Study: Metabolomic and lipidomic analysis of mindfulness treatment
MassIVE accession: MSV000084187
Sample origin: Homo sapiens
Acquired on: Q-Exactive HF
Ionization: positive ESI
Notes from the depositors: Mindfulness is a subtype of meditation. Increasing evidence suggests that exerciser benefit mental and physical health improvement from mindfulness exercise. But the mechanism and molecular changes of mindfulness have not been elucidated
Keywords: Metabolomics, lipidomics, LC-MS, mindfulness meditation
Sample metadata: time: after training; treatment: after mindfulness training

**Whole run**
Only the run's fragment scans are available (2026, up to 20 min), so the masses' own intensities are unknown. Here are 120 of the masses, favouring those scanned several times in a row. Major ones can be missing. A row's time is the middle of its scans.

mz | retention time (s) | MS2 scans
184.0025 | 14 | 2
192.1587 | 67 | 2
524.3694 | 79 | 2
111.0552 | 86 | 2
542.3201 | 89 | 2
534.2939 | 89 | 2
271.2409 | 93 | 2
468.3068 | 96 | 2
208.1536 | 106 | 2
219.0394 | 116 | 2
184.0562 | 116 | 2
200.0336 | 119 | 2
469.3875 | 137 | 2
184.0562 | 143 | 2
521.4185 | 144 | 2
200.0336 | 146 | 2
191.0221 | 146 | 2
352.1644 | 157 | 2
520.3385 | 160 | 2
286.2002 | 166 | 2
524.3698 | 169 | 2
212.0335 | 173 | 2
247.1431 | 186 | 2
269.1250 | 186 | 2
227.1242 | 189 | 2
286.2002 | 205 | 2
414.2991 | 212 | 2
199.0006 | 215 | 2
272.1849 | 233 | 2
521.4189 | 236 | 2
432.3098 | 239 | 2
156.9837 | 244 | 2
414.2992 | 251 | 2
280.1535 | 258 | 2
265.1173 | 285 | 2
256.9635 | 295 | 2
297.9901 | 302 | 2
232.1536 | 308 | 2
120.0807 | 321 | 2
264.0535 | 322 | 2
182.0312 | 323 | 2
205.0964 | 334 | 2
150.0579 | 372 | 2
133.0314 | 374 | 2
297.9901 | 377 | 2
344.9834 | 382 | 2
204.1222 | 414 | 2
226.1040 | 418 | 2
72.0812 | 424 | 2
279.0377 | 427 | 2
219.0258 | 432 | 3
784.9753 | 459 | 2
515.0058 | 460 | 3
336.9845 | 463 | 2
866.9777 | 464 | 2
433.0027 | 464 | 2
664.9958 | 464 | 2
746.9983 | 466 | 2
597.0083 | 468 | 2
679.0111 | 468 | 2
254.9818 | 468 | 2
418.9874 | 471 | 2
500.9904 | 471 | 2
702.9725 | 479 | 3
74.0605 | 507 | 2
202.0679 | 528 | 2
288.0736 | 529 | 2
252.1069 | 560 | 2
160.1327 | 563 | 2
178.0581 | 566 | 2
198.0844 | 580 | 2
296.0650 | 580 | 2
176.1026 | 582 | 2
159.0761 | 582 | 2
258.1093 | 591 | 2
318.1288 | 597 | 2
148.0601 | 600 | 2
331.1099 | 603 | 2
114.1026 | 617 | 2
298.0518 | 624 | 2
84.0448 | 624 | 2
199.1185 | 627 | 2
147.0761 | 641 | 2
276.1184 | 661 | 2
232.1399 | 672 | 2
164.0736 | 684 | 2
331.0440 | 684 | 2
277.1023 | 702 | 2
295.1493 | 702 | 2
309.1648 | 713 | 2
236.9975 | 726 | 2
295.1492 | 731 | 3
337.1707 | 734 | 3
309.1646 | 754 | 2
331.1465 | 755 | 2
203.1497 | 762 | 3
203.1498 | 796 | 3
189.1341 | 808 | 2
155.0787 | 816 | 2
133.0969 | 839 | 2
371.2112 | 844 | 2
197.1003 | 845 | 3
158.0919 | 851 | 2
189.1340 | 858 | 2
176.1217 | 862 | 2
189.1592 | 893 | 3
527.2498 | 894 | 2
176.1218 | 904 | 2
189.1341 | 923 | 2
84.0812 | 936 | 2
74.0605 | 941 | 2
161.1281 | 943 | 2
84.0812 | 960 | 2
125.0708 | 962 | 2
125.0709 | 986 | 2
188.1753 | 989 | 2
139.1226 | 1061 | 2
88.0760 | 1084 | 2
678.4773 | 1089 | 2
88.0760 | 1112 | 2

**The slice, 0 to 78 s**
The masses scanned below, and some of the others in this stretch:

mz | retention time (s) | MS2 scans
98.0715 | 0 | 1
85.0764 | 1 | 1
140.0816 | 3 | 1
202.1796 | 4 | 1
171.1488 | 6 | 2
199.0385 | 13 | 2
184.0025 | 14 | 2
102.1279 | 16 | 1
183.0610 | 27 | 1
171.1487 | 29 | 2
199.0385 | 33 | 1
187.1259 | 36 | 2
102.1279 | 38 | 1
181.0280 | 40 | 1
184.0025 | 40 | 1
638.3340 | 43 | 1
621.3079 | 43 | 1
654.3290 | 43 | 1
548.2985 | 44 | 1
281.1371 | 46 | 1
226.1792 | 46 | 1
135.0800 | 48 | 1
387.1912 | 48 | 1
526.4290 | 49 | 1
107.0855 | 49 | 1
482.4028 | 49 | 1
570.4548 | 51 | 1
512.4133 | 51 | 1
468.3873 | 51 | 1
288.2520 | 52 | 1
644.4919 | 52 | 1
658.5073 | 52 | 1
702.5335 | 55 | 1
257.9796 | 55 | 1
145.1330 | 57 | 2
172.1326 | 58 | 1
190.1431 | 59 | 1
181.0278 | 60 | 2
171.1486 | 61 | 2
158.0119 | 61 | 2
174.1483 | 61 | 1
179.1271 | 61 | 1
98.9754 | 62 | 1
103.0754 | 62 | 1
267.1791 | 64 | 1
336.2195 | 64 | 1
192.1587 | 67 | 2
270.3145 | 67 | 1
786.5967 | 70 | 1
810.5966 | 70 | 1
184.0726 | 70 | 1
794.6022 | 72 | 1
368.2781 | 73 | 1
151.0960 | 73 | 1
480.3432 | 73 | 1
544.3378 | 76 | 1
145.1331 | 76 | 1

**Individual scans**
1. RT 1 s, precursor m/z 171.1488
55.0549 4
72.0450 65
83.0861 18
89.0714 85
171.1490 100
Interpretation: Likely formula C9H18N2O ([M+H]+, ion C9H19N2O+).
Candidates for C9H18N2O [M+H]+, with the chance of each: 3-Cyclohexyl-1,1-dimethylurea, CN(C)C(=O)NC1CCCCC1, p=0.28 | something else, p=0.72

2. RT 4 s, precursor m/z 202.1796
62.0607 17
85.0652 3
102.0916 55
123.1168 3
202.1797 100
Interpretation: Assigned ions: 123.1168 C9H15+, 102.0916 C5H12NO+, 85.0652 C5H9O+, 62.0607 C2H8NO+. 4-Hydroxy-1-(2-hydroxyethyl)-2,2,6,6-tetramethylpiperidine, C11H23NO2, [M+H]+, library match (level 2). SMILES C1(C)(C)CC(O)CC(C)(C)N1CCO

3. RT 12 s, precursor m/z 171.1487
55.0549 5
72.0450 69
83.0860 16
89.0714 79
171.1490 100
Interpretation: Likely formula C9H18N2O ([M+H]+, ion C9H19N2O+).
Candidates for C9H18N2O [M+H]+, with the chance of each: 3-Cyclohexyl-1,1-dimethylurea, CN(C)C(=O)NC1CCCCC1, p=0.28 | something else, p=0.72

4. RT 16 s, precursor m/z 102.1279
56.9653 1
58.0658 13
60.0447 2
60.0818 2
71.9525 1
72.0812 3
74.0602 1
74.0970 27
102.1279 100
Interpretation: Fragments: 74.0970 C4H12N+, 72.0812 C4H10N+, 60.0818 C3H10N+, 58.0658 C3H8N+. Likely formula C6H15N ([M+H]+, ion C6H16N+). Class: Organonitrogen compounds.
Candidates for C6H15N [M+H]+, with the chance of each: Triethylamine, CCN(CC)CC, p=0.47 | something else, p=0.53

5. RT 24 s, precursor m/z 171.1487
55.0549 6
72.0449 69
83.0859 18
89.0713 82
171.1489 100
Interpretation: Fragment formulas: 89.0713 C3H9N2O+, 83.0859 C6H11+, 72.0449 C3H6NO+, 55.0549 C4H7+. Likely formula C9H18N2O ([M+H]+, ion C9H19N2O+).
Candidates for C9H18N2O [M+H]+, with the chance of each: 3-Cyclohexyl-1,1-dimethylurea, CN(C)C(=O)NC1CCCCC1, p=0.28 | something else, p=0.72

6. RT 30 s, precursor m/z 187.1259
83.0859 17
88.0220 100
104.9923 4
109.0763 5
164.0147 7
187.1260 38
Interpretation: Likely formula C9H18N2S ([M+H]+, ion C9H19N2S+).
Candidates for C9H18N2S [M+H]+, with the chance of each: 3-cyclohexyl-1,1-dimethylthiourea, CN(C)C(=S)NC1CCCCC1, p=0.06 | N,4-diethyl-4-methyl-1,3-thiazinan-2-imine, CCN=C1NC(C)(CC)CCS1, p=0.04 | CSCC(N)=NC1CCCCC1 (in silico), p=0.03 | something else, p=0.87

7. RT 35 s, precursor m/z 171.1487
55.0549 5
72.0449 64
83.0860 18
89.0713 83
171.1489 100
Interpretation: Likely formula C9H18N2O ([M+H]+, ion C9H19N2O+).
Candidates for C9H18N2O [M+H]+, with the chance of each: 3-Cyclohexyl-1,1-dimethylurea, CN(C)C(=O)NC1CCCCC1, p=0.28 | something else, p=0.72

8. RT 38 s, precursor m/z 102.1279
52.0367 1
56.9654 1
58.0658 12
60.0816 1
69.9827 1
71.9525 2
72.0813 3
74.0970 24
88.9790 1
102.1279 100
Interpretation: Fragment formulas: 74.0970 C4H12N+, 72.0813 C4H10N+, 58.0658 C3H8N+. Likely formula C6H15N ([M+H]+, ion C6H16N+). Class: Organonitrogen compounds.
Candidates for C6H15N [M+H]+, with the chance of each: Triethylamine, CCN(CC)CC, p=0.54 | something else, p=0.46

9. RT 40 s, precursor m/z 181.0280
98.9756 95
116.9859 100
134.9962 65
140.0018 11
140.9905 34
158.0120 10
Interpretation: Reads as calcium adduct ion (CaC6H9N2O2+).

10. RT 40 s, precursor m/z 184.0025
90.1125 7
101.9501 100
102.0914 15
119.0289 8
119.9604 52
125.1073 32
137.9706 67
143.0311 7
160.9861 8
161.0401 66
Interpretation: Unknown.

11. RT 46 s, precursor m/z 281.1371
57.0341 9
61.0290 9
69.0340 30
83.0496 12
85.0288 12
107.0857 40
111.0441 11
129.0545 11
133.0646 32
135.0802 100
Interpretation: Fragments: 135.0802 C9H11O+, 107.0857 C8H11+. Ion formula C15H21O5+; adduct and structure open.

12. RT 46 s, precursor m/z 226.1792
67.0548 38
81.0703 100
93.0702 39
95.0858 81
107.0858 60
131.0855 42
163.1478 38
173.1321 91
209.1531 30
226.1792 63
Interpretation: Ion formula C13H24NO2+; adduct and structure open.

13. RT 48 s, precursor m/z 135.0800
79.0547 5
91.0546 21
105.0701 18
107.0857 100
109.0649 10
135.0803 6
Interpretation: Ion formula C9H11O+; adduct and structure open. Class: Benzene and substituted derivatives.

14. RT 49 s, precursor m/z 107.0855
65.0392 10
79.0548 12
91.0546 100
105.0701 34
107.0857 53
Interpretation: Ion formula C8H11+; adduct and structure open.
Candidates for C8H12O [M+H-H2O]+, with the chance of each: 2,5-dimethylcyclohexa-2,4-dien-1-ol, CC1=CC=C(C)C(O)C1, p=0.07 | 1,5-dimethylcyclohexa-2,4-dien-1-ol, CC1=CC=CC(C)(O)C1, p=0.06 | 1,4-dimethylcyclohexa-2,4-dien-1-ol, CC1=CCC(C)(O)C=C1, p=0.05 | something else, p=0.82

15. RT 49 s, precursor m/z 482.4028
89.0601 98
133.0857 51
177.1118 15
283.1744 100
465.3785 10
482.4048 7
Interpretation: Likely formula C25H52O7 ([M+NH4]+, ion C25H56NO7+). Class: Organooxygen compounds.
Candidates for C25H52O7 [M+NH4]+, with the chance of each: CCCCCCCCCCCCCOCCOCCOCCOCCOCCOCCO, p=0.28 | CCCCCCCCCCCC(C)OCCOCCOCCOCCOCCOCCO (in silico), p=0.06 | something else, p=0.66

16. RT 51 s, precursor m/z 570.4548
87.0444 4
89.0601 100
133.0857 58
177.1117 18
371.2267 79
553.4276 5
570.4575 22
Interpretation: Peaks explained: 371.2267 C16H35O9+, 177.1117 C8H17O4+, 133.0857 C6H13O3+, 89.0601 C4H9O2+, 87.0444 C4H7O2+. Likely formula C29H60O9 ([M+NH4]+, ion C29H64NO9+). Class: Organooxygen compounds.
Candidates for C29H60O9 [M+NH4]+, with the chance of each: CCCCCCCCCCCC(C)OCCOCCOCCOCCOCCOCCOCCOCCO, p=0.26 | CCCCCCCCCCCCCOCCOCCOCCOCCOCCOCCOCCOCCO, p=0.14 | CCCCCCCCCCC(CC)OCCOCCOCCOCCOCCOCCOCCOCCO (in silico), p=0.04 | CCCCCCC(CCCCCC)OCCOCCOCCOCCOCCOCCOCCOCCO (in silico), p=0.03 | something else, p=0.53

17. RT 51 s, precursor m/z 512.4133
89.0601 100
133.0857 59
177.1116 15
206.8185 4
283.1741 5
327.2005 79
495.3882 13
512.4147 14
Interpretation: Likely formula C26H54O8 ([M+NH4]+, ion C26H58NO8+). Class: Organooxygen compounds.

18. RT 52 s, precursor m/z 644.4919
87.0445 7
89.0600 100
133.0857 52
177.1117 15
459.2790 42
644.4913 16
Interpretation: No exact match. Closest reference: Polidocanol, CCCCCCCCCCCCOCCOCCOCCOCCOCCOCCOCCOCCOCCO ([M+NH4]+ 600.4681), shifted by +44.0262 (+C2H4O). (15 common, 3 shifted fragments) So [M+NH4]+ of C32H66O11. Treat the relationship as a lead only.

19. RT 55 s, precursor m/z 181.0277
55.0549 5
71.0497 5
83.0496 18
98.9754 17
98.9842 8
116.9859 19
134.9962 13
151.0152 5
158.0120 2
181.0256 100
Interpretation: Reads as calcium adduct ion (CaC6H9N2O2+). A better scan would help confirm this.

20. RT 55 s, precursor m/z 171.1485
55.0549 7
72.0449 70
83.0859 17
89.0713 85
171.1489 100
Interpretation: Peaks explained: 89.0713 C3H9N2O+, 83.0859 C6H11+, 72.0449 C3H6NO+, 55.0549 C4H7+. Likely formula C9H18N2O ([M+H]+, ion C9H19N2O+).
Candidates for C9H18N2O [M+H]+, with the chance of each: 3-Cyclohexyl-1,1-dimethylurea, CN(C)C(=O)NC1CCCCC1, p=0.28 | something else, p=0.72

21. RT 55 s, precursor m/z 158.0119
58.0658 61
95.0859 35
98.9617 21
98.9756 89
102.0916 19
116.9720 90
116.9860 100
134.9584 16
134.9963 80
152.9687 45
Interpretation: Likely inorganic or metal-containing ion.

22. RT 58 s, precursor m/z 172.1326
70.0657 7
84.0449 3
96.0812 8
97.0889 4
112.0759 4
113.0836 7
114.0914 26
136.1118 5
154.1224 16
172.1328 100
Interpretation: Ion formula C9H18NO2+; adduct and structure open.

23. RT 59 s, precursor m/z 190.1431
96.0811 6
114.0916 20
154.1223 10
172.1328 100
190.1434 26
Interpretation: Likely formula C9H19NO3 ([M+H]+, ion C9H20NO3+).

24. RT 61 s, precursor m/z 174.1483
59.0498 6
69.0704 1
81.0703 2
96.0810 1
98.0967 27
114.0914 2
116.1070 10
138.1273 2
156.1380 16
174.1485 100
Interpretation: Ion formula C9H20NO2+; adduct and structure open.

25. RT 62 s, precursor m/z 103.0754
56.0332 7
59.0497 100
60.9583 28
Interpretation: Ion formula C5H11O2+; adduct and structure open. Possibly formed in the source.

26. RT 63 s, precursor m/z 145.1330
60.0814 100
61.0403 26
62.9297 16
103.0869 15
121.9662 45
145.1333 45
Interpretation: Precursor loses C3H6 to 103.0869. Assigned ions: 103.0869 C4H11N2O+, 60.0814 C3H10N+. Tentatively 1,3-Dipropan-2-ylurea, CC(C)NC(=O)NC(C)C or a related isomer (C7H16N2O, [M+H]+). Class: Organic carbonic acids and derivatives.
Candidates for C7H16N2O [M+H]+, with the chance of each: 1,3-Dipropan-2-ylurea, CC(C)NC(=O)NC(C)C, p=0.40 | something else, p=0.60

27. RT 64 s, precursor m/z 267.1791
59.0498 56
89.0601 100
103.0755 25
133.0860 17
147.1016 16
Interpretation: Likely formula C12H26O6 ([M+H]+, ion C12H27O6+). Class: Organooxygen compounds.
Candidates for C12H26O6 [M+H]+, with the chance of each: CC(O)COCCOCCOCCOCC(C)O, p=0.08 | CC(CO)OCCOCCOCCOC(C)CO, p=0.05 | OCCCOCCOCCOCCOCCCO, p=0.05 | CC(CO)OCC(C)OCCOCCOCCO (in silico), p=0.04 | CC(O)COC(C)COCCOCCOCCO (in silico), p=0.03 | something else, p=0.75

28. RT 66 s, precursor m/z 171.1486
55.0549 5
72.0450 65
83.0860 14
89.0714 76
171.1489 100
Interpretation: Likely formula C9H18N2O ([M+H]+, ion C9H19N2O+).
Candidates for C9H18N2O [M+H]+, with the chance of each: 3-Cyclohexyl-1,1-dimethylurea, CN(C)C(=O)NC1CCCCC1, p=0.28 | something else, p=0.72

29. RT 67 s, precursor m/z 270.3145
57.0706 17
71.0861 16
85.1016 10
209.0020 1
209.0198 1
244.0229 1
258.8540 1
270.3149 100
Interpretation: Ion formula C18H40N+; adduct and structure open. Class: Organonitrogen compounds.

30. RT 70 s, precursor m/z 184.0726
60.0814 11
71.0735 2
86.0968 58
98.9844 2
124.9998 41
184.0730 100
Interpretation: Fragment formulas: 124.9998 C2H6O4P+, 98.9844 H4O4P+, 86.0968 C5H12N+, 60.0814 C3H10N+. Ion formula C5H15NO4P+; adduct and structure open. Possibly formed in the source.

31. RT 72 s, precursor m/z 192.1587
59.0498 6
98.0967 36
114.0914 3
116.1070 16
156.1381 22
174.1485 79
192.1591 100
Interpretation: Neutral losses: H2O (water) to 174.1485, H4O2 (two waters) to 156.1381. Putatively Triisopropanolamine (C9H21NO3, [M+H]+): CC(O)CN(CC(C)O)CC(C)O

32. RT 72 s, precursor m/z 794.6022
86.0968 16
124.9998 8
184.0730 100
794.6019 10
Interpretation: Fragment formulas: 184.0730 C5H15NO4P+, 124.9998 C2H6O4P+, 86.0968 C5H12N+. [M+H]+ of PC O-38:5, C46H84NO7P (rule-based lipid annotation).

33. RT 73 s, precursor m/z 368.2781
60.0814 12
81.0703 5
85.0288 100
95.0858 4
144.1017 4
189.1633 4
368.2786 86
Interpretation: acylcarnitine; CAR 14:2; C21H37NO4; [M+H]+.

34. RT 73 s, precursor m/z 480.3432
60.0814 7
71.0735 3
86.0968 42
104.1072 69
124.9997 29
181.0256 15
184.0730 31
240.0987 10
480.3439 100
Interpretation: Ion formula C24H51NO6P+; adduct and structure open. Class: Glycerophospholipids.

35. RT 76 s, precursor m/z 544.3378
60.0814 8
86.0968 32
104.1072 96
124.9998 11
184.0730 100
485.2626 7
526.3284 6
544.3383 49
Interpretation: Peaks explained: 526.3284 C28H49NO6P+, 184.0730 C5H15NO4P+, 124.9998 C2H6O4P+, 104.1072 C5H14NO+, 86.0968 C5H12N+, 60.0814 C3H10N+. Lipid LPC 20:4 (C28H50NO7P, [M+H]+); chains and positions are not fixed.

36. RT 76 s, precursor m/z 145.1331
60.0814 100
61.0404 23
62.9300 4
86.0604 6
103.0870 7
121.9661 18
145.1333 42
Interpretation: Peaks explained: 103.0870 C4H11N2O+, 60.0814 C3H10N+. Tentatively 1,3-Dipropan-2-ylurea, CC(C)NC(=O)NC(C)C or a related isomer (C7H16N2O, [M+H]+). Class: Organic carbonic acids and derivatives.
Candidates for C7H16N2O [M+H]+, with the chance of each: 1,3-Dipropan-2-ylurea, CC(C)NC(=O)NC(C)C, p=0.40 | something else, p=0.60

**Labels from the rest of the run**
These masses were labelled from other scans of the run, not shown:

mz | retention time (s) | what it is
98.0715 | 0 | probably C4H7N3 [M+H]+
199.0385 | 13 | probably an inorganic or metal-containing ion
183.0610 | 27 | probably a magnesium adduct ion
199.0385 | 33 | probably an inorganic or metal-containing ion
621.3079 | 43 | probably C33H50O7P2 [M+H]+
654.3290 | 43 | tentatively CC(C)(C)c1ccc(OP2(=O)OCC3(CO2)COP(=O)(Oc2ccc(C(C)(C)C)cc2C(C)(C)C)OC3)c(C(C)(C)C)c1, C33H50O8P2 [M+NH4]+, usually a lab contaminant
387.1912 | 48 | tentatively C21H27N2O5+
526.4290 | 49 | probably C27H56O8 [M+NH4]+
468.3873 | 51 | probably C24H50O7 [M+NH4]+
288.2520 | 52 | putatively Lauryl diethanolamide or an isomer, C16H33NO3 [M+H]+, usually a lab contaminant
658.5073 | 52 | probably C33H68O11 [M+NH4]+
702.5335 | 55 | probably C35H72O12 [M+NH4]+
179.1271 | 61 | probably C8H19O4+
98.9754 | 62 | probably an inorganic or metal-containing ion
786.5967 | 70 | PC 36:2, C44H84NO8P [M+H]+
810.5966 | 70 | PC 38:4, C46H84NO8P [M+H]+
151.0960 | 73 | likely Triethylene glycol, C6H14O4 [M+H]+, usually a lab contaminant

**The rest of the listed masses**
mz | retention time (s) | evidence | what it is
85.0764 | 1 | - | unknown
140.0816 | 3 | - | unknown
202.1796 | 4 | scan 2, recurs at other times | putatively 4-Hydroxy-1-(2-hydroxyethyl)-2,2,6,6-tetramethylpiperidine, C11H23NO2 [M+H]+, usually a lab contaminant (perhaps background, or a peak's tail)
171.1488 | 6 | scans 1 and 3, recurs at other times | probably C9H18N2O [M+H]+ (perhaps background, or a peak's tail)
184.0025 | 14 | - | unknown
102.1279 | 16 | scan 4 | probably C6H15N [M+H]+
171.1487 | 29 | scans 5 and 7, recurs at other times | probably C9H18N2O [M+H]+ (perhaps background, or a peak's tail)
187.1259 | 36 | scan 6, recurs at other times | probably C9H18N2S [M+H]+ (perhaps background, or a peak's tail)
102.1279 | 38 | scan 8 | probably C6H15N [M+H]+
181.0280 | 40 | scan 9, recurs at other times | probably a calcium adduct ion (perhaps background, or a peak's tail)
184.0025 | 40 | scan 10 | unknown
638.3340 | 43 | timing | probably [M+NH4]+ of the molecule that gives 621.3079 (C33H50O7P2)
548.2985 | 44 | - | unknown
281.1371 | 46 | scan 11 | C15H21O5+
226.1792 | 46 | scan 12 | C13H24NO2+
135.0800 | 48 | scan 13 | C9H11O+
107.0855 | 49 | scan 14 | C8H11+
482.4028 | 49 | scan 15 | probably C25H52O7 [M+NH4]+
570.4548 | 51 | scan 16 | probably C29H60O9 [M+NH4]+
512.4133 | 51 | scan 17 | probably C26H54O8 [M+NH4]+
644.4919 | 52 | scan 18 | probably C32H66O11 [M+NH4]+
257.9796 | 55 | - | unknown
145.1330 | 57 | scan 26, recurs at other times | tentatively 1,3-Dipropan-2-ylurea or an isomer, C7H16N2O [M+H]+, usually a lab contaminant (perhaps background, or a peak's tail)
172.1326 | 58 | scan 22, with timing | probably [M+H-H2O]+ of the molecule that gives 190.1431 (C9H19NO3)
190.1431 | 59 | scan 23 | probably C9H19NO3 [M+H]+
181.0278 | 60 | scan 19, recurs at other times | probably a calcium adduct ion (perhaps background, or a peak's tail)
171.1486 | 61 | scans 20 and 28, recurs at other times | probably C9H18N2O [M+H]+ (perhaps background, or a peak's tail)
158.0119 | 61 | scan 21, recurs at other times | probably an inorganic or metal-containing ion (perhaps background, or a peak's tail)
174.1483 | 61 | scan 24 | C9H20NO2+
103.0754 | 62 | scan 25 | probably C5H11O2+
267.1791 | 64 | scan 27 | probably C12H26O6 [M+H]+
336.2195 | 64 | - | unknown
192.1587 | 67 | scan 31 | putatively Triisopropanolamine, C9H21NO3 [M+H]+, usually a lab contaminant
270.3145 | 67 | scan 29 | C18H40N+
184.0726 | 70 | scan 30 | C5H15NO4P+
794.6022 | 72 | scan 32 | PC O-38:5, C46H84NO7P [M+H]+
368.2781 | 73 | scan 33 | CAR 14:2, C21H37NO4 [M+H]+
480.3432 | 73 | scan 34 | C24H51NO6P+
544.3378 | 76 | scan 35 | LPC 20:4, C28H50NO7P [M+H]+
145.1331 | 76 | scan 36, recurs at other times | tentatively 1,3-Dipropan-2-ylurea or an isomer, C7H16N2O [M+H]+, usually a lab contaminant (perhaps background, or a peak's tail)

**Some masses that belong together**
- At 43 s, 2 masses probably come from one molecule, C33H50O7P2: 621.3079 [M+H]+ and 638.3340 [M+NH4]+.
- At 59 s, 2 masses probably come from one molecule, C9H19NO3: 190.1431 [M+H]+ and 172.1326 [M+H-H2O]+.